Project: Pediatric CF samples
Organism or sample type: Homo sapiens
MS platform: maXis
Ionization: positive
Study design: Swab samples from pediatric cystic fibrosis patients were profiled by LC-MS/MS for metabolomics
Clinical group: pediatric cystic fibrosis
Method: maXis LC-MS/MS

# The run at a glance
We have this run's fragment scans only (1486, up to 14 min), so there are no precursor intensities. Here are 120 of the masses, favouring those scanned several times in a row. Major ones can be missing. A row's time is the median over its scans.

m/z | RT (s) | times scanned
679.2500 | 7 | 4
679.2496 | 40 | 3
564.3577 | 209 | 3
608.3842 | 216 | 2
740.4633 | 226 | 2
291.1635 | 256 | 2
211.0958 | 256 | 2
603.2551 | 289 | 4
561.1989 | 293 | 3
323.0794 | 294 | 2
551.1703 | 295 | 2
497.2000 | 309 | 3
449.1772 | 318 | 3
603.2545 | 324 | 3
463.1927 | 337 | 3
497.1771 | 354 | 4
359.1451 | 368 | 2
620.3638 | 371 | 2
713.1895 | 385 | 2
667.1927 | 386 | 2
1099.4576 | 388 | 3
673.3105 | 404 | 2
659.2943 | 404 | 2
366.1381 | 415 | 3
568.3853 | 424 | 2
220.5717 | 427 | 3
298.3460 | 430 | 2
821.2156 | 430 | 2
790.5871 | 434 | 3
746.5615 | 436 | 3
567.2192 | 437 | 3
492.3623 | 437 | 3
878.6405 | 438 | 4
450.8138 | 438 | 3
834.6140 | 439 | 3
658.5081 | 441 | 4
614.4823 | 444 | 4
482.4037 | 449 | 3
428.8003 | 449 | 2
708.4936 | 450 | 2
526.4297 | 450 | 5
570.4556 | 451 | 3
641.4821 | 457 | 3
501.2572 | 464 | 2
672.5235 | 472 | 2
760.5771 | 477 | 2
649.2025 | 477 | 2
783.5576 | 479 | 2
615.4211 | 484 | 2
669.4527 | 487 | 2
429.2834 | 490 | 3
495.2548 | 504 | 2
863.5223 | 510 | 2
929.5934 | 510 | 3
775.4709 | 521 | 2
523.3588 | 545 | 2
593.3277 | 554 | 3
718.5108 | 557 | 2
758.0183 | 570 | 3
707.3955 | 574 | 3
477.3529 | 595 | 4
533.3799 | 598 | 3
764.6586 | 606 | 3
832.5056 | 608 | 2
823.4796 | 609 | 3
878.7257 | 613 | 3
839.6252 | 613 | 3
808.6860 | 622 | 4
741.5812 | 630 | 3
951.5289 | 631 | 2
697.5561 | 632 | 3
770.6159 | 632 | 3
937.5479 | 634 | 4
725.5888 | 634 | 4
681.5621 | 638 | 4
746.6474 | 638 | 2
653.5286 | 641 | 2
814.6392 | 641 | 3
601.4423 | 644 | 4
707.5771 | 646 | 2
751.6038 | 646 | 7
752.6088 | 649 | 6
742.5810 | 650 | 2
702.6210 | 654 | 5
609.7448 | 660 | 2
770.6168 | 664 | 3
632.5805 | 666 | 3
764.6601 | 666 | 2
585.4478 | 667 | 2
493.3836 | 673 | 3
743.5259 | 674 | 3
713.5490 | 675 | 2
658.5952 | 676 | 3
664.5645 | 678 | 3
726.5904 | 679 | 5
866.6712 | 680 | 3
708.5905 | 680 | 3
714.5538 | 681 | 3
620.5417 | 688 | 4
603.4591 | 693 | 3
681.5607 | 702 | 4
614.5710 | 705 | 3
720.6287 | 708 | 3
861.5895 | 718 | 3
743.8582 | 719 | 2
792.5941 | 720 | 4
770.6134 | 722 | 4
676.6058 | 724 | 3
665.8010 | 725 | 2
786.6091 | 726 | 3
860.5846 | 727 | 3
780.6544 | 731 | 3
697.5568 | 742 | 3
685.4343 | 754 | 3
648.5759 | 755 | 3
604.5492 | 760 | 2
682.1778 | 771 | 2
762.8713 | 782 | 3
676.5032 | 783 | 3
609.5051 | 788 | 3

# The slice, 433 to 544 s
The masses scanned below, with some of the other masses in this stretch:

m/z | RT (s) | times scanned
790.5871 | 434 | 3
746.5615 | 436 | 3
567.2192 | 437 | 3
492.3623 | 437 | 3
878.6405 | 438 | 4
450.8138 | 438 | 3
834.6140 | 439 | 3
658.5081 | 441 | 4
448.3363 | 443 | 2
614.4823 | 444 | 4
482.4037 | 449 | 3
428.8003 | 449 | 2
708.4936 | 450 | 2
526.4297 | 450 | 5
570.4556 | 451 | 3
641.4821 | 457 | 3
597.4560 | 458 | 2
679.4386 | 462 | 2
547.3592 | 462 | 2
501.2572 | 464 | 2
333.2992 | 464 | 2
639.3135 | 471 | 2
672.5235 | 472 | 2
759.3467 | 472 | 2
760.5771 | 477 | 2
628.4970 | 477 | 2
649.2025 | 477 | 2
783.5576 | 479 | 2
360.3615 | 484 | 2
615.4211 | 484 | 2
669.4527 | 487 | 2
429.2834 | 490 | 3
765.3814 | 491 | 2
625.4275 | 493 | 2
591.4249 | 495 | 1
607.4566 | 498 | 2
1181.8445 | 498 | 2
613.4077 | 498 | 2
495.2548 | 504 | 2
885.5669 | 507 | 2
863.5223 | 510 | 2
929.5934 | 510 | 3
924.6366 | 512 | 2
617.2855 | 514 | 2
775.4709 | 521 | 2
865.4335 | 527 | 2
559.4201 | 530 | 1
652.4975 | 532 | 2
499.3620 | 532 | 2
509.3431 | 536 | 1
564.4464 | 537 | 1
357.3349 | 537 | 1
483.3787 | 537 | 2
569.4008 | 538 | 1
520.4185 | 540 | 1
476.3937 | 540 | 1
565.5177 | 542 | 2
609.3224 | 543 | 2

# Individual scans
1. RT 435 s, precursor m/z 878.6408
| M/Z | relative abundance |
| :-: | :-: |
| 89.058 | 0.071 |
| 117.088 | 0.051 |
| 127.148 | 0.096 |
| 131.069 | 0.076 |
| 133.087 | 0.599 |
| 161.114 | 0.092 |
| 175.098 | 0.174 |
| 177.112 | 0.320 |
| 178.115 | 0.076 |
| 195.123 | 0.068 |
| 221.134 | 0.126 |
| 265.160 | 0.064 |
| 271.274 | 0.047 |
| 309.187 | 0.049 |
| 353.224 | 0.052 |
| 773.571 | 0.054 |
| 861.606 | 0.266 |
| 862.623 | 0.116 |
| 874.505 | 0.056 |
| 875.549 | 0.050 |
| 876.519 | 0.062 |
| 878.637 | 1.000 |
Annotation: Ion formula probably C43H92NO16+. A better scan would help confirm this.

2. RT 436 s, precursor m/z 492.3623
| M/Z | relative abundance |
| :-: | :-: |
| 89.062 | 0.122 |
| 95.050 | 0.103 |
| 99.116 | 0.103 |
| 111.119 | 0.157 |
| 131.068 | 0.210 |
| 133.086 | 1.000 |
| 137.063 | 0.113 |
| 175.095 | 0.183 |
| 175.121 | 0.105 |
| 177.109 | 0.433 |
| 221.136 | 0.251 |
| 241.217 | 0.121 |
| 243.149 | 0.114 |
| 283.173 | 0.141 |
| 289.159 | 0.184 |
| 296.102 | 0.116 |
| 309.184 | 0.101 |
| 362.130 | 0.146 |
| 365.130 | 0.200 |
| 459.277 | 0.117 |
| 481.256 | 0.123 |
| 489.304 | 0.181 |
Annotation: Low-mass fragments fit 133.086 C6H13O3+, 99.116 C7H15+. Possible markers: 133.086 (polyethylene glycol unit).

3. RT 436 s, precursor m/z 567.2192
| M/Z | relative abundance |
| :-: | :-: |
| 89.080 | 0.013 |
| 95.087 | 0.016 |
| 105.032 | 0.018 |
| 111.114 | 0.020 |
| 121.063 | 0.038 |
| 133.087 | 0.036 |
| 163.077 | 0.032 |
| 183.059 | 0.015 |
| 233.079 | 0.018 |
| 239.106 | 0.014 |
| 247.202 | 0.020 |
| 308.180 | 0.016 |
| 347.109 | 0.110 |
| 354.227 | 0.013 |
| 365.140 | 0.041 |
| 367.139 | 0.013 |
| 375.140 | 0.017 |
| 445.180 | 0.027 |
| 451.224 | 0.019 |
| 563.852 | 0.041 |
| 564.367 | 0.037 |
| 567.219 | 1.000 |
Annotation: Tentatively 10-Deacetylbaccatin III, CC(=O)OC12COC1CC(O)C1(C)C(=O)C(O)C3=C(C)C(O)CC(O)(C(OC(=O)c4ccccc4)C21)C3(C)C (C29H36O10, [M+Na]+). Likely class: Prenol lipids.
Assigned peaks:
- m/z 567.219 C29H36NaO10+ precursor
- m/z 445.180 C22H30NaO8+
- m/z 375.140 C18H24NaO7+
- m/z 367.139 C18H23O8+
- m/z 365.140 C13H26NaO10+
- m/z 347.109 C16H20NaO7+
- m/z 247.202 C15H28NaO+
- m/z 239.106 C16H15O2+
- m/z 233.079 C11H14NaO4+
- m/z 133.087 C6H13O3+
- m/z 121.063 C6H10NaO+
- m/z 105.032 C7H5O+
Structure candidates for C29H36O10 [M+Na]+, most likely first:
- 10-Deacetylbaccatin III, CC(=O)OC12COC1CC(O)C1(C)C(=O)C(O)C3=C(C)C(O)CC(O)(C(OC(=O)c4ccccc4)C21)C3(C)C 0.61
- CC(=O)OC1C2C3(OC(=O)c4ccccc4)COC3CC(O)C2(C)C(=O)C(O)C2=C(C)C(O)CC1(O)C2(C)C 0.03
- something else 0.36

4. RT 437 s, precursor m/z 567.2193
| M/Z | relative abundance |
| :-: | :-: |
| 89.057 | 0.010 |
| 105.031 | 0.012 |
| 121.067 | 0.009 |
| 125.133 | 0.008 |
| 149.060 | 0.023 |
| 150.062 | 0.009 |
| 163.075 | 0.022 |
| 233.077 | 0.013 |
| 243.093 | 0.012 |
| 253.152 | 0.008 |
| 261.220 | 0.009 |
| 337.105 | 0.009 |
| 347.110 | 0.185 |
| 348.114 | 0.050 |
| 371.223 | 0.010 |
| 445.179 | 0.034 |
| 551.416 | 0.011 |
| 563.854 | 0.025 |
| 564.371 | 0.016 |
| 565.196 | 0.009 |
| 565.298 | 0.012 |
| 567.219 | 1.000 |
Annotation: Tentatively 10-Deacetylbaccatin III, CC(=O)OC12COC1CC(O)C1(C)C(=O)C(O)C3=C(C)C(O)CC(O)(C(OC(=O)c4ccccc4)C21)C3(C)C (C29H36O10, [M+Na]+). A better scan would help confirm this.
Assigned peaks:
- m/z 567.219 C29H36NaO10+ precursor
- m/z 337.105 C20H17O5+
- m/z 261.220 C18H29O+
- m/z 233.077 C11H14NaO4+
- m/z 163.075 C10H11O2+
- m/z 125.133 C9H17+
- m/z 105.031 C5H6NaO+
Structure candidates for C29H36O10 [M+Na]+, most likely first:
- 10-Deacetylbaccatin III, CC(=O)OC12COC1CC(O)C1(C)C(=O)C(O)C3=C(C)C(O)CC(O)(C(OC(=O)c4ccccc4)C21)C3(C)C 0.57
- something else 0.43

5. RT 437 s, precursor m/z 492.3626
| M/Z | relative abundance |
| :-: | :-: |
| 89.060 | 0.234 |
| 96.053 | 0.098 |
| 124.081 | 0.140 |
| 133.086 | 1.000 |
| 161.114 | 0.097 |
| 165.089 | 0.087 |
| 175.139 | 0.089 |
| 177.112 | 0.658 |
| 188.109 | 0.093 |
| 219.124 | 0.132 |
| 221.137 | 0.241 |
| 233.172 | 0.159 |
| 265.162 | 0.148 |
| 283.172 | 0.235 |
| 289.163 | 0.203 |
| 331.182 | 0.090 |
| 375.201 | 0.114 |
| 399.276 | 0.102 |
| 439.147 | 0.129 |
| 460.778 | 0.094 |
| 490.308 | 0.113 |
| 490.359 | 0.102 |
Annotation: Low-mass fragments fit 133.086 C6H13O3+, 89.060 C4H9O2+. Possible markers: 133.086 (polyethylene glycol unit), 89.060 (polyethylene glycol unit).

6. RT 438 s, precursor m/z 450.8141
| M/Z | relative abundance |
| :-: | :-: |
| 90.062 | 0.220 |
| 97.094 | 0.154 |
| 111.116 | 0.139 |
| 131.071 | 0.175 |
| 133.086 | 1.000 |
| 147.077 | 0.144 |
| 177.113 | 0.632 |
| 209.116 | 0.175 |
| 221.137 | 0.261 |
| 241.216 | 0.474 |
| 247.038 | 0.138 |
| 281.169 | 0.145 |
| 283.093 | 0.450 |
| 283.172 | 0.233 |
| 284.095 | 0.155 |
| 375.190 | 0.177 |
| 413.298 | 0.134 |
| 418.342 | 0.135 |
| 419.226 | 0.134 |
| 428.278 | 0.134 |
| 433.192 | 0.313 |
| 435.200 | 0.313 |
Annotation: Low-mass fragments fit 133.086 C6H13O3+, 131.071 C6H11O3+, 111.116 C8H15+. Possible markers: 133.086 (polyethylene glycol unit).

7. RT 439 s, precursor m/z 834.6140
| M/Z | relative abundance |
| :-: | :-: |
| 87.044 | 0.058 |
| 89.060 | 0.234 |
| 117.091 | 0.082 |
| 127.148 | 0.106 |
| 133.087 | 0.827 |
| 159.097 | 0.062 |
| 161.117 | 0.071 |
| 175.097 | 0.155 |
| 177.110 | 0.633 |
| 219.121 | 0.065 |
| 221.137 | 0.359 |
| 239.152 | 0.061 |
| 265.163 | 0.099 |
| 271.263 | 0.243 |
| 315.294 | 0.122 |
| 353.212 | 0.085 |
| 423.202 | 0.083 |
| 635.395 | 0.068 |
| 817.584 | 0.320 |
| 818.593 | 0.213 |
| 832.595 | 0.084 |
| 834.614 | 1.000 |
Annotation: Ion formula probably C41H88NO15+.
Assigned peaks:
- m/z 834.614 C41H88NO15+ precursor
- m/z 817.584 C41H85O15+ (loss of NH3)
- m/z 353.212 C23H29O3+
- m/z 271.263 C17H35O2+
- m/z 265.163 C12H25O6+
- m/z 221.137 C10H21O5+
- m/z 175.097 C8H15O4+
- m/z 161.117 C8H17O3+
- m/z 133.087 C6H13O3+
- m/z 127.148 C9H19+
- m/z 117.091 C6H13O2+
- m/z 89.060 C4H9O2+
- m/z 87.044 C4H7O2+
Structure candidates for C41H84O15 [M+NH4]+, most likely first:
- CCCCCCCCCCCCCOCCOCCOCCOCCOCCOCCOCCOCCOCCOCCOCCOCCOCCOCCO 0.33
- CC(C)CCCCCCCCCCOCCOCCOCCOCCOCCOCCOCCOCCOCCOCCOCCOCCOCCOCCO 0.08
- something else 0.59

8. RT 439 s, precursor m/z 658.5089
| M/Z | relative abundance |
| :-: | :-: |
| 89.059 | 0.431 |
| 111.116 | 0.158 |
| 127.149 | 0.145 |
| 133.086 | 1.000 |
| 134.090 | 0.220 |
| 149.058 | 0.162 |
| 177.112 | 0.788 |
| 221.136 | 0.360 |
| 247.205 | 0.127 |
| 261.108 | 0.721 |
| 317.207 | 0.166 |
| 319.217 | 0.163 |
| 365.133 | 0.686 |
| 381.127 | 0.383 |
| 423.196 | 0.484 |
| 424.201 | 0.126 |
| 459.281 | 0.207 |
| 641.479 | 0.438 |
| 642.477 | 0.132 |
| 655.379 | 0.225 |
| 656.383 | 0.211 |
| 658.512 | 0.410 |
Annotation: Likely formula C33H68O11 ([M+NH4]+, ion C33H72NO11+).

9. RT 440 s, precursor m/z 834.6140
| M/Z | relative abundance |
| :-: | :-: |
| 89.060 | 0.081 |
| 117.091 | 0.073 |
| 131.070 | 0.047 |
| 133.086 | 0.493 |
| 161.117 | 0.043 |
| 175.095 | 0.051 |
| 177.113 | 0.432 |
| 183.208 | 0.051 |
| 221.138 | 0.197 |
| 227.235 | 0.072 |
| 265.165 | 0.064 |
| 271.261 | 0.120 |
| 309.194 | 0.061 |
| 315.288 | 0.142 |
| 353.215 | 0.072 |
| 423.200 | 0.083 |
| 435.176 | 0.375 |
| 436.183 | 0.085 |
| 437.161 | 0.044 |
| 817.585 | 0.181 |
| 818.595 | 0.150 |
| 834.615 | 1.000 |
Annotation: Ion formula probably C41H88NO15+.
Assigned peaks:
- m/z 834.615 C41H88NO15+ precursor
- m/z 817.585 C41H85O15+ (loss of NH3)
- m/z 423.200 C22H31O8+
- m/z 353.215 C16H33O8+
- m/z 315.288 C19H39O3+
- m/z 271.261 C17H35O2+
- m/z 265.165 C12H25O6+
- m/z 227.235 C15H31O+
- m/z 221.138 C10H21O5+
- m/z 177.113 C11H15NO+•
- m/z 175.095 C8H15O4+
- m/z 161.117 C8H17O3+
- m/z 133.086 C6H13O3+
- m/z 131.070 C6H11O3+
- m/z 117.091 C6H13O2+
- m/z 89.060 C4H9O2+

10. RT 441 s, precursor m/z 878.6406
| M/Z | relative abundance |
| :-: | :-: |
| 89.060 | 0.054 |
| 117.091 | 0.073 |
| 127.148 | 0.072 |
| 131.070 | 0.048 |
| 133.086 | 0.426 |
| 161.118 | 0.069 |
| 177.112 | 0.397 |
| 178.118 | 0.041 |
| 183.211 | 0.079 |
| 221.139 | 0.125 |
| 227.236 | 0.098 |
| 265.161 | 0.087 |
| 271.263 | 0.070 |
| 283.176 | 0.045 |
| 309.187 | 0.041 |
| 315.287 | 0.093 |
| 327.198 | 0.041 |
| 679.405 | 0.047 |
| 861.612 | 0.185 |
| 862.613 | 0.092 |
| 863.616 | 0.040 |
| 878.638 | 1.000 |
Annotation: Likely formula C43H88O16 ([M+NH4]+, ion C43H92NO16+).
Assigned peaks:
- m/z 878.638 C43H92NO16+ precursor
- m/z 861.612 C43H89O16+ (loss of NH3)
- m/z 315.287 C19H39O3+
- m/z 283.176 C15H25NO4+•
- m/z 271.263 C17H35O2+
- m/z 227.236 C15H31O+
- m/z 221.139 C10H21O5+
- m/z 183.211 C13H27+
- m/z 177.112 C8H17O4+
- m/z 161.118 C8H17O3+
- m/z 133.086 C6H13O3+
- m/z 131.070 C6H11O3+
- m/z 127.148 C9H19+
- m/z 117.091 C6H13O2+
- m/z 89.060 C4H9O2+
Structure candidates for C43H88O16 [M+NH4]+, most likely first:
- CCCCCCCCCCCCCOCCOCCOCCOCCOCCOCCOCCOCCOCCOCCOCCOCCOCCOCCOCCO 0.42
- CC(C)CCCCCCCCCCOCCOCCOCCOCCOCCOCCOCCOCCOCCOCCOCCOCCOCCOCCOCCO 0.07
- something else 0.51

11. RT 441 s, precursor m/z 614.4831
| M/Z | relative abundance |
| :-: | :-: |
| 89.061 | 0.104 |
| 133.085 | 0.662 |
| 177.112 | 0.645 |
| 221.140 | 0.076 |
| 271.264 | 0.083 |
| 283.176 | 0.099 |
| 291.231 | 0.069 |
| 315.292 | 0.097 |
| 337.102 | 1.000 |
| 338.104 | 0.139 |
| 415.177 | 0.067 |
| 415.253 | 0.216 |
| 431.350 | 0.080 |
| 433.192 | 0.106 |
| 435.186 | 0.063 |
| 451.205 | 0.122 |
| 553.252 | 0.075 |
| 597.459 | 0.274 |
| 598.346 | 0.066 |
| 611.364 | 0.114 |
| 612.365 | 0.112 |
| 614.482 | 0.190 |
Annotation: Likely formula C31H64O10 ([M+NH4]+, ion C31H68NO10+).

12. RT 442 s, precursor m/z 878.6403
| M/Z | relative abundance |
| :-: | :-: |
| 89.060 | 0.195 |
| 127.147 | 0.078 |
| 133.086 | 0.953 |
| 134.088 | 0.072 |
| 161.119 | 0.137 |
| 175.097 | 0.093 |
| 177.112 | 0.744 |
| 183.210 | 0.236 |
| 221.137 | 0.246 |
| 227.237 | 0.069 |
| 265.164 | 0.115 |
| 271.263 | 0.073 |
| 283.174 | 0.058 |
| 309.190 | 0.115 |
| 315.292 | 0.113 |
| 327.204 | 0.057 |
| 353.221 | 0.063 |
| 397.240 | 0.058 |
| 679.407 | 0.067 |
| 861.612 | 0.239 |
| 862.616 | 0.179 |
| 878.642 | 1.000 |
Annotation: Likely formula C43H88O16 ([M+NH4]+, ion C43H92NO16+).
Assigned peaks:
- m/z 878.642 C43H92NO16+ precursor
- m/z 861.612 C43H89O16+ (loss of NH3)
- m/z 679.407 C30H63O16+
- m/z 315.292 C22H37N+•
- m/z 309.190 C14H29O7+
- m/z 283.174 C12H27O7+
- m/z 271.263 C17H35O2+
- m/z 265.164 C12H25O6+
- m/z 227.237 C15H31O+
- m/z 221.137 C10H21O5+
- m/z 183.210 C13H27+
- m/z 177.112 C8H17O4+
- m/z 161.119 C11H15N+•
- m/z 133.086 C6H13O3+
- m/z 127.147 C9H19+
- m/z 89.060 C4H9O2+
Structure candidates for C43H88O16 [M+NH4]+, most likely first:
- CCCCCCCCCCCCCOCCOCCOCCOCCOCCOCCOCCOCCOCCOCCOCCOCCOCCOCCOCCO 0.42
- CC(C)CCCCCCCCCCOCCOCCOCCOCCOCCOCCOCCOCCOCCOCCOCCOCCOCCOCCOCCO 0.07
- something else 0.51

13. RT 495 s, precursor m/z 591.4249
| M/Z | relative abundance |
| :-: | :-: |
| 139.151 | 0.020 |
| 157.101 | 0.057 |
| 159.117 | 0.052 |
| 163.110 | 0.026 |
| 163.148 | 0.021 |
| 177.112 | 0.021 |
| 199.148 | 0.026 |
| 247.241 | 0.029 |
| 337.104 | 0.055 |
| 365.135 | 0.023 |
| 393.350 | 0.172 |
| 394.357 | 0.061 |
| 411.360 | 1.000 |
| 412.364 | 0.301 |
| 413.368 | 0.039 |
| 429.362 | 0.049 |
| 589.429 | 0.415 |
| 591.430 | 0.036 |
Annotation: Likely formula C35H58O7 ([M+H]+, ion C35H59O7+).
Assigned peaks:
- m/z 591.430 C35H59O7+ precursor
- m/z 411.360 C29H47O+
- m/z 393.350 C29H45+
- m/z 159.117 C12H15+
- m/z 157.101 C12H13+
Structure candidates for C35H58O7 [M+H]+, most likely first:
- CCC(CCC(C)C1CCC2C3C(=O)C=C4CC(OC5OC(CO)C(O)C(O)C5O)CCC4(C)C3CCC12C)C(C)C 0.47
- something else 0.53

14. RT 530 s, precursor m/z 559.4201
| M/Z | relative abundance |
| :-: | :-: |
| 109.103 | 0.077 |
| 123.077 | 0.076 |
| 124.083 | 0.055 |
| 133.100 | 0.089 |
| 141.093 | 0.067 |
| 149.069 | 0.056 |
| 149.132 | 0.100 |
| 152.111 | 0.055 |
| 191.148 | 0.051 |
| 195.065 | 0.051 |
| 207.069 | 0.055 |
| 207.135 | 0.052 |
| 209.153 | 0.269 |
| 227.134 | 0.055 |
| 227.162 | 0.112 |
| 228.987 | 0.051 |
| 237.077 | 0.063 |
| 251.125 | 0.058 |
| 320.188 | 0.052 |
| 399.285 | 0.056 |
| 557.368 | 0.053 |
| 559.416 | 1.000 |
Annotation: Low-mass fragments fit 149.132 C11H17+, 133.100 C10H13+.

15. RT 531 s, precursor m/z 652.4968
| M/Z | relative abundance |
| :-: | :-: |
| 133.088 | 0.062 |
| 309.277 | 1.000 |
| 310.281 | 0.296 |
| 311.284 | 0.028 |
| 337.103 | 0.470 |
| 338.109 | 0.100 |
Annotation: Tentatively CCCCCCCCC=CCCCCCCCC(=O)OCCOCCOCCOCCOCCOCCOCCOCCO or a related isomer (C34H66O10, [M+NH4]+).
Assigned peaks:
- m/z 309.277 C20H37O2+

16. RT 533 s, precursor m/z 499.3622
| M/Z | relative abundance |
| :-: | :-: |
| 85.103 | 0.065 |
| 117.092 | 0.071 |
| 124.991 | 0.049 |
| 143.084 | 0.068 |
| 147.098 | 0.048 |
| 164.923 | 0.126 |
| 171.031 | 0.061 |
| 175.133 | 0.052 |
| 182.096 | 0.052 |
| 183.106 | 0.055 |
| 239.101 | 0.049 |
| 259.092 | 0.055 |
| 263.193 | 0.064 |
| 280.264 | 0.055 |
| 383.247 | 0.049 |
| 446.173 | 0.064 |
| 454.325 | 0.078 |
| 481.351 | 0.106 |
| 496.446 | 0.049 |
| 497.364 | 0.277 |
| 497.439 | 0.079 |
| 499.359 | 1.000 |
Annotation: Precursor loses H2O to 481.351. Low-mass fragments fit 143.084 C11H11+.

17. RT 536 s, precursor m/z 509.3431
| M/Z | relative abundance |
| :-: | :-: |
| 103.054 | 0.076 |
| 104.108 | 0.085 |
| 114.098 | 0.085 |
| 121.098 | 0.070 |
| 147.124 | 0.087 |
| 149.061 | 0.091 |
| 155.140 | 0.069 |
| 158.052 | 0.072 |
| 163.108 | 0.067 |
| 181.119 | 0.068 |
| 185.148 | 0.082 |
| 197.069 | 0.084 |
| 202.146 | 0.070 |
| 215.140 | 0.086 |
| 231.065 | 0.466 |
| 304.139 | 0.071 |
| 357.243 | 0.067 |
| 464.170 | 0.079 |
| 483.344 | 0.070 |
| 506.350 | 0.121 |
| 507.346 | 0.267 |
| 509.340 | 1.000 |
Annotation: Low-mass fragments fit 147.124 C5H15N4O+, 103.054 C8H7+.

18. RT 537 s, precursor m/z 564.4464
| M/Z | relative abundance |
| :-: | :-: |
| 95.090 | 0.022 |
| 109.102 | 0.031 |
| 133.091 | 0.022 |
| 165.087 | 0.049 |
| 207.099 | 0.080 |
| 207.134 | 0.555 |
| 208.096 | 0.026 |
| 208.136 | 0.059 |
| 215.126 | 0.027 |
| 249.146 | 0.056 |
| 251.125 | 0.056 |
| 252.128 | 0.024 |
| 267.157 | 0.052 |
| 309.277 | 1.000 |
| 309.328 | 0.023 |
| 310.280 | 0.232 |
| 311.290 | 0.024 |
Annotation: Tentatively CCCCCCCCC=CCCCCCCCC(=O)OCCOCCOCCOCCOCCOCCO or a related isomer (C30H58O8, [M+NH4]+).
Assigned peaks:
- m/z 309.277 C20H37O2+
- m/z 267.157 C15H23O4+

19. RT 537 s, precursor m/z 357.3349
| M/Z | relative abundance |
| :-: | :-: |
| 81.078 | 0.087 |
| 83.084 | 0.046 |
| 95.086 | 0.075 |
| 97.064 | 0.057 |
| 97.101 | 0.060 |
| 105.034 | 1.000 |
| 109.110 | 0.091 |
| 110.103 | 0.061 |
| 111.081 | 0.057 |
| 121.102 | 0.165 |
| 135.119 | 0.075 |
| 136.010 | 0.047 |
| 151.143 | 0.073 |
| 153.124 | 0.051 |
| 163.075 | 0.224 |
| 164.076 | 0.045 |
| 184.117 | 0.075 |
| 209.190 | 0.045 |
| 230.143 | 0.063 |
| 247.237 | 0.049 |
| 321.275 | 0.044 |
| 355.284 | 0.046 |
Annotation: Ion formula probably C22H45O3+. A better scan would help confirm this.

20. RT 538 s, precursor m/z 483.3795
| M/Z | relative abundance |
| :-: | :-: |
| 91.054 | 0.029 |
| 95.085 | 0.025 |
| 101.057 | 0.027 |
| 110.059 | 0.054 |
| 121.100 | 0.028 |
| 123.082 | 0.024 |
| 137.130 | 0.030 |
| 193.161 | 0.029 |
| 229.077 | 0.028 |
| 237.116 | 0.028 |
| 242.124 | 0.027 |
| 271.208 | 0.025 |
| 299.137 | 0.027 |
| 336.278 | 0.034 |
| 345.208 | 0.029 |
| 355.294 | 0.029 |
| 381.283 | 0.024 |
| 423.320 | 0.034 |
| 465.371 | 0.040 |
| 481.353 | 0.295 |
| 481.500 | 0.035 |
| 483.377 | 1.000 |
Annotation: Ion formula probably C30H52NaO3+. A better scan would help confirm this.

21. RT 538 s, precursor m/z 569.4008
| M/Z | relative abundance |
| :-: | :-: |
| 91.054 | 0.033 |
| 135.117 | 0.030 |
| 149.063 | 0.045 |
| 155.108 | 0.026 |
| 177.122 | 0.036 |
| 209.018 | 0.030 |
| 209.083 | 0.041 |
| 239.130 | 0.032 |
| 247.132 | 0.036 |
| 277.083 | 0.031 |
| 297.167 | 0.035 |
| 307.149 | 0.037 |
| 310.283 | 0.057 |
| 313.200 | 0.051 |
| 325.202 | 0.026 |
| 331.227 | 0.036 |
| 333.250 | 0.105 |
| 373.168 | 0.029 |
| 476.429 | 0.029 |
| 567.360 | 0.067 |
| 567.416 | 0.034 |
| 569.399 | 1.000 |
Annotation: Appears at about the same time as scan 18, and together they fit one molecule, C30H58O8, as [M+NH4]+ there and [M+Na]+ here. So this ion is probably C30H58NaO8+.

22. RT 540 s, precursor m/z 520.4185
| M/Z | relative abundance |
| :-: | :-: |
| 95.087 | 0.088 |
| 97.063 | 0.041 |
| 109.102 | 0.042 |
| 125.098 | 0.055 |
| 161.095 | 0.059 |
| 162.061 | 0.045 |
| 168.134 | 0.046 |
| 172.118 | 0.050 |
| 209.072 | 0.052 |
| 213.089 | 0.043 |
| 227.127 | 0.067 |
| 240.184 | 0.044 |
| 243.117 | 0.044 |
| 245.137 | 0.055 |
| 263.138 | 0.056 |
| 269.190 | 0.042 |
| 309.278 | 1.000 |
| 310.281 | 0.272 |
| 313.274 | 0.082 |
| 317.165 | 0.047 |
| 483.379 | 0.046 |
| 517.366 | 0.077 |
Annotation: The ion is C28H58NO7+. A better scan would help confirm this. Some main peaks are unassigned, so the spectrum may be mixed.

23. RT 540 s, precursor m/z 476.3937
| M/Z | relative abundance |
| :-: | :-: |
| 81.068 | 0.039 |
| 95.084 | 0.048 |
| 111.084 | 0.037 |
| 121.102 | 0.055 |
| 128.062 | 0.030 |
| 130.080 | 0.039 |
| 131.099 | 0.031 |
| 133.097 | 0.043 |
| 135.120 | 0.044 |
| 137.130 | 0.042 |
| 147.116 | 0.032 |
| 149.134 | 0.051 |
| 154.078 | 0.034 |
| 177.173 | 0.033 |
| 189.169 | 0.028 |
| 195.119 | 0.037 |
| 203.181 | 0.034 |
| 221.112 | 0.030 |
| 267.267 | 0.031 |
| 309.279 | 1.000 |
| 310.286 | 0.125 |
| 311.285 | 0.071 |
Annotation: Ion formula probably C26H54NO6+. Some main peaks are unassigned, so the spectrum may be mixed.

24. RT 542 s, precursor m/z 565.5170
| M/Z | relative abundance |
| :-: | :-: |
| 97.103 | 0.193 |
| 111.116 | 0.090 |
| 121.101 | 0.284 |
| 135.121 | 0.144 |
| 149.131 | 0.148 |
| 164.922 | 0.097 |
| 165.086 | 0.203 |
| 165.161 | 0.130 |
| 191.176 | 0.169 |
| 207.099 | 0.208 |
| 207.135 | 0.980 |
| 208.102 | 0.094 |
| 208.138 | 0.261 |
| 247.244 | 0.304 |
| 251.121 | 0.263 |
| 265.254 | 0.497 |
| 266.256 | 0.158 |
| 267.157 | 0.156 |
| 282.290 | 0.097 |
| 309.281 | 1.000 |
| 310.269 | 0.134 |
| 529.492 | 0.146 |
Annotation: Ion formula probably C36H69O4+. A better scan would help confirm this.

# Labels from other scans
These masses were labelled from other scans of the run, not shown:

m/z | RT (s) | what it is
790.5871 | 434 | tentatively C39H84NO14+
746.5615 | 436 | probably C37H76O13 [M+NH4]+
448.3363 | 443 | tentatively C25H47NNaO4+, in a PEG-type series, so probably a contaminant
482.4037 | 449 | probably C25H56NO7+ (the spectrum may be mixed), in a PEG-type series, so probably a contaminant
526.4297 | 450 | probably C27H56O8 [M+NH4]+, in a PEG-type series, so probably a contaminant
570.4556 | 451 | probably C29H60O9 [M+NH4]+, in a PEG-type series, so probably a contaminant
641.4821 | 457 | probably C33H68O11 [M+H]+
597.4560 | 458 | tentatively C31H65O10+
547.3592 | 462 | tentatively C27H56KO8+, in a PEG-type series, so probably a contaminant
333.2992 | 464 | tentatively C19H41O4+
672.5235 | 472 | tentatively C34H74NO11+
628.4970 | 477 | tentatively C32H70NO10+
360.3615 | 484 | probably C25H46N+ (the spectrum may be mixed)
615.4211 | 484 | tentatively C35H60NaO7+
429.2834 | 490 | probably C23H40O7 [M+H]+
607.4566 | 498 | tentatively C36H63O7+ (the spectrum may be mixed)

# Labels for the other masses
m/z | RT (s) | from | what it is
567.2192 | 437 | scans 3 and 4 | tentatively 10-Deacetylbaccatin III, C29H36O10 [M+Na]+
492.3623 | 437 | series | probably an ethoxylated polymer, one of a series with steps of C2H4O
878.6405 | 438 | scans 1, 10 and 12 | probably C43H88O16 [M+NH4]+
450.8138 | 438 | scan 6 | unassigned
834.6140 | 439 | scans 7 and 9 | tentatively C41H88NO15+
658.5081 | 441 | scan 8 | probably C33H68O11 [M+NH4]+, in a PEG-type series, so probably a contaminant
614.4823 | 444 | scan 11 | probably C31H64O10 [M+NH4]+, in a PEG-type series, so probably a contaminant
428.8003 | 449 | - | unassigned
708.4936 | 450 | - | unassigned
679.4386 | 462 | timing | probably [M+K]+ of the molecule that gives 641.4821 (C33H68O11)
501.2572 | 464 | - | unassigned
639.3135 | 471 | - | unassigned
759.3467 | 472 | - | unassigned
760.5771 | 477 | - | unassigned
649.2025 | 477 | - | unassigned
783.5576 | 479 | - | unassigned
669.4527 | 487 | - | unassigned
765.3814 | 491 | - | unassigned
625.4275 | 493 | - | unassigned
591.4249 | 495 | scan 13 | probably C35H58O7 [M+H]+
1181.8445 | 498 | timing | probably [2M+H]+ of the molecule that gives 591.4249 (C35H58O7)
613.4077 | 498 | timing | probably [M+Na]+ of the molecule that gives 591.4249 (C35H58O7)
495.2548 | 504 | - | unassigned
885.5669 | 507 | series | probably an ethoxylated polymer, one of a series with steps of C2H4O
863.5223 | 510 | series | probably an ethoxylated polymer, one of a series with steps of C2H4O
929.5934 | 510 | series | probably an ethoxylated polymer, one of a series with steps of C2H4O
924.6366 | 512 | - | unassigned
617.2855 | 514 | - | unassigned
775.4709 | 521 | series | probably an ethoxylated polymer, one of a series with steps of C2H4O
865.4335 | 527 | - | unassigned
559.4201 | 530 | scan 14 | unassigned
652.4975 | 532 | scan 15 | tentatively CCCCCCCCC=CCCCCCCCC(=O)OCCOCCOCCOCCOCCOCCOCCOCCO or an isomer, C34H66O10 [M+NH4]+, usually a lab contaminant
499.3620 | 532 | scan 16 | unassigned
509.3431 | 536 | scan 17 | unassigned
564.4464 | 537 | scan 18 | tentatively CCCCCCCCC=CCCCCCCCC(=O)OCCOCCOCCOCCOCCOCCO or an isomer, C30H58O8 [M+NH4]+, usually a lab contaminant
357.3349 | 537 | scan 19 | tentatively C22H45O3+
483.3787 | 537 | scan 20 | tentatively C30H52NaO3+
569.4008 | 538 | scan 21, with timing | probably [M+Na]+ of the molecule that gives 564.4464 (tentatively CCCCCCCCC=CCCCCCCCC(=O)OCCOCCOCCOCCOCCOCCO or an isomer), usually a lab contaminant
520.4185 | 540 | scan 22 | probably C28H58NO7+ (the spectrum may be mixed)
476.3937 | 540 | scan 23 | tentatively C26H54NO6+ (the spectrum may be mixed)
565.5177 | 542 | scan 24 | tentatively C36H69O4+
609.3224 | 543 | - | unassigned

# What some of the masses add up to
- At 457 s, 2 masses probably come from one molecule, C33H68O11: 641.4821 [M+H]+ and 679.4386 [M+K]+.
- At 495 s, 3 masses probably come from one molecule, C35H58O7: 591.4249 [M+H]+, 613.4077 [M+Na]+ and 1181.8445 [2M+H]+.
- At 537 s, 2 masses probably come from one molecule, tentatively CCCCCCCCC=CCCCCCCCC(=O)OCCOCCOCCOCCOCCOCCO or an isomer (C30H58O8), usually a lab contaminant: 564.4464 [M+NH4]+ and 569.4008 [M+Na]+.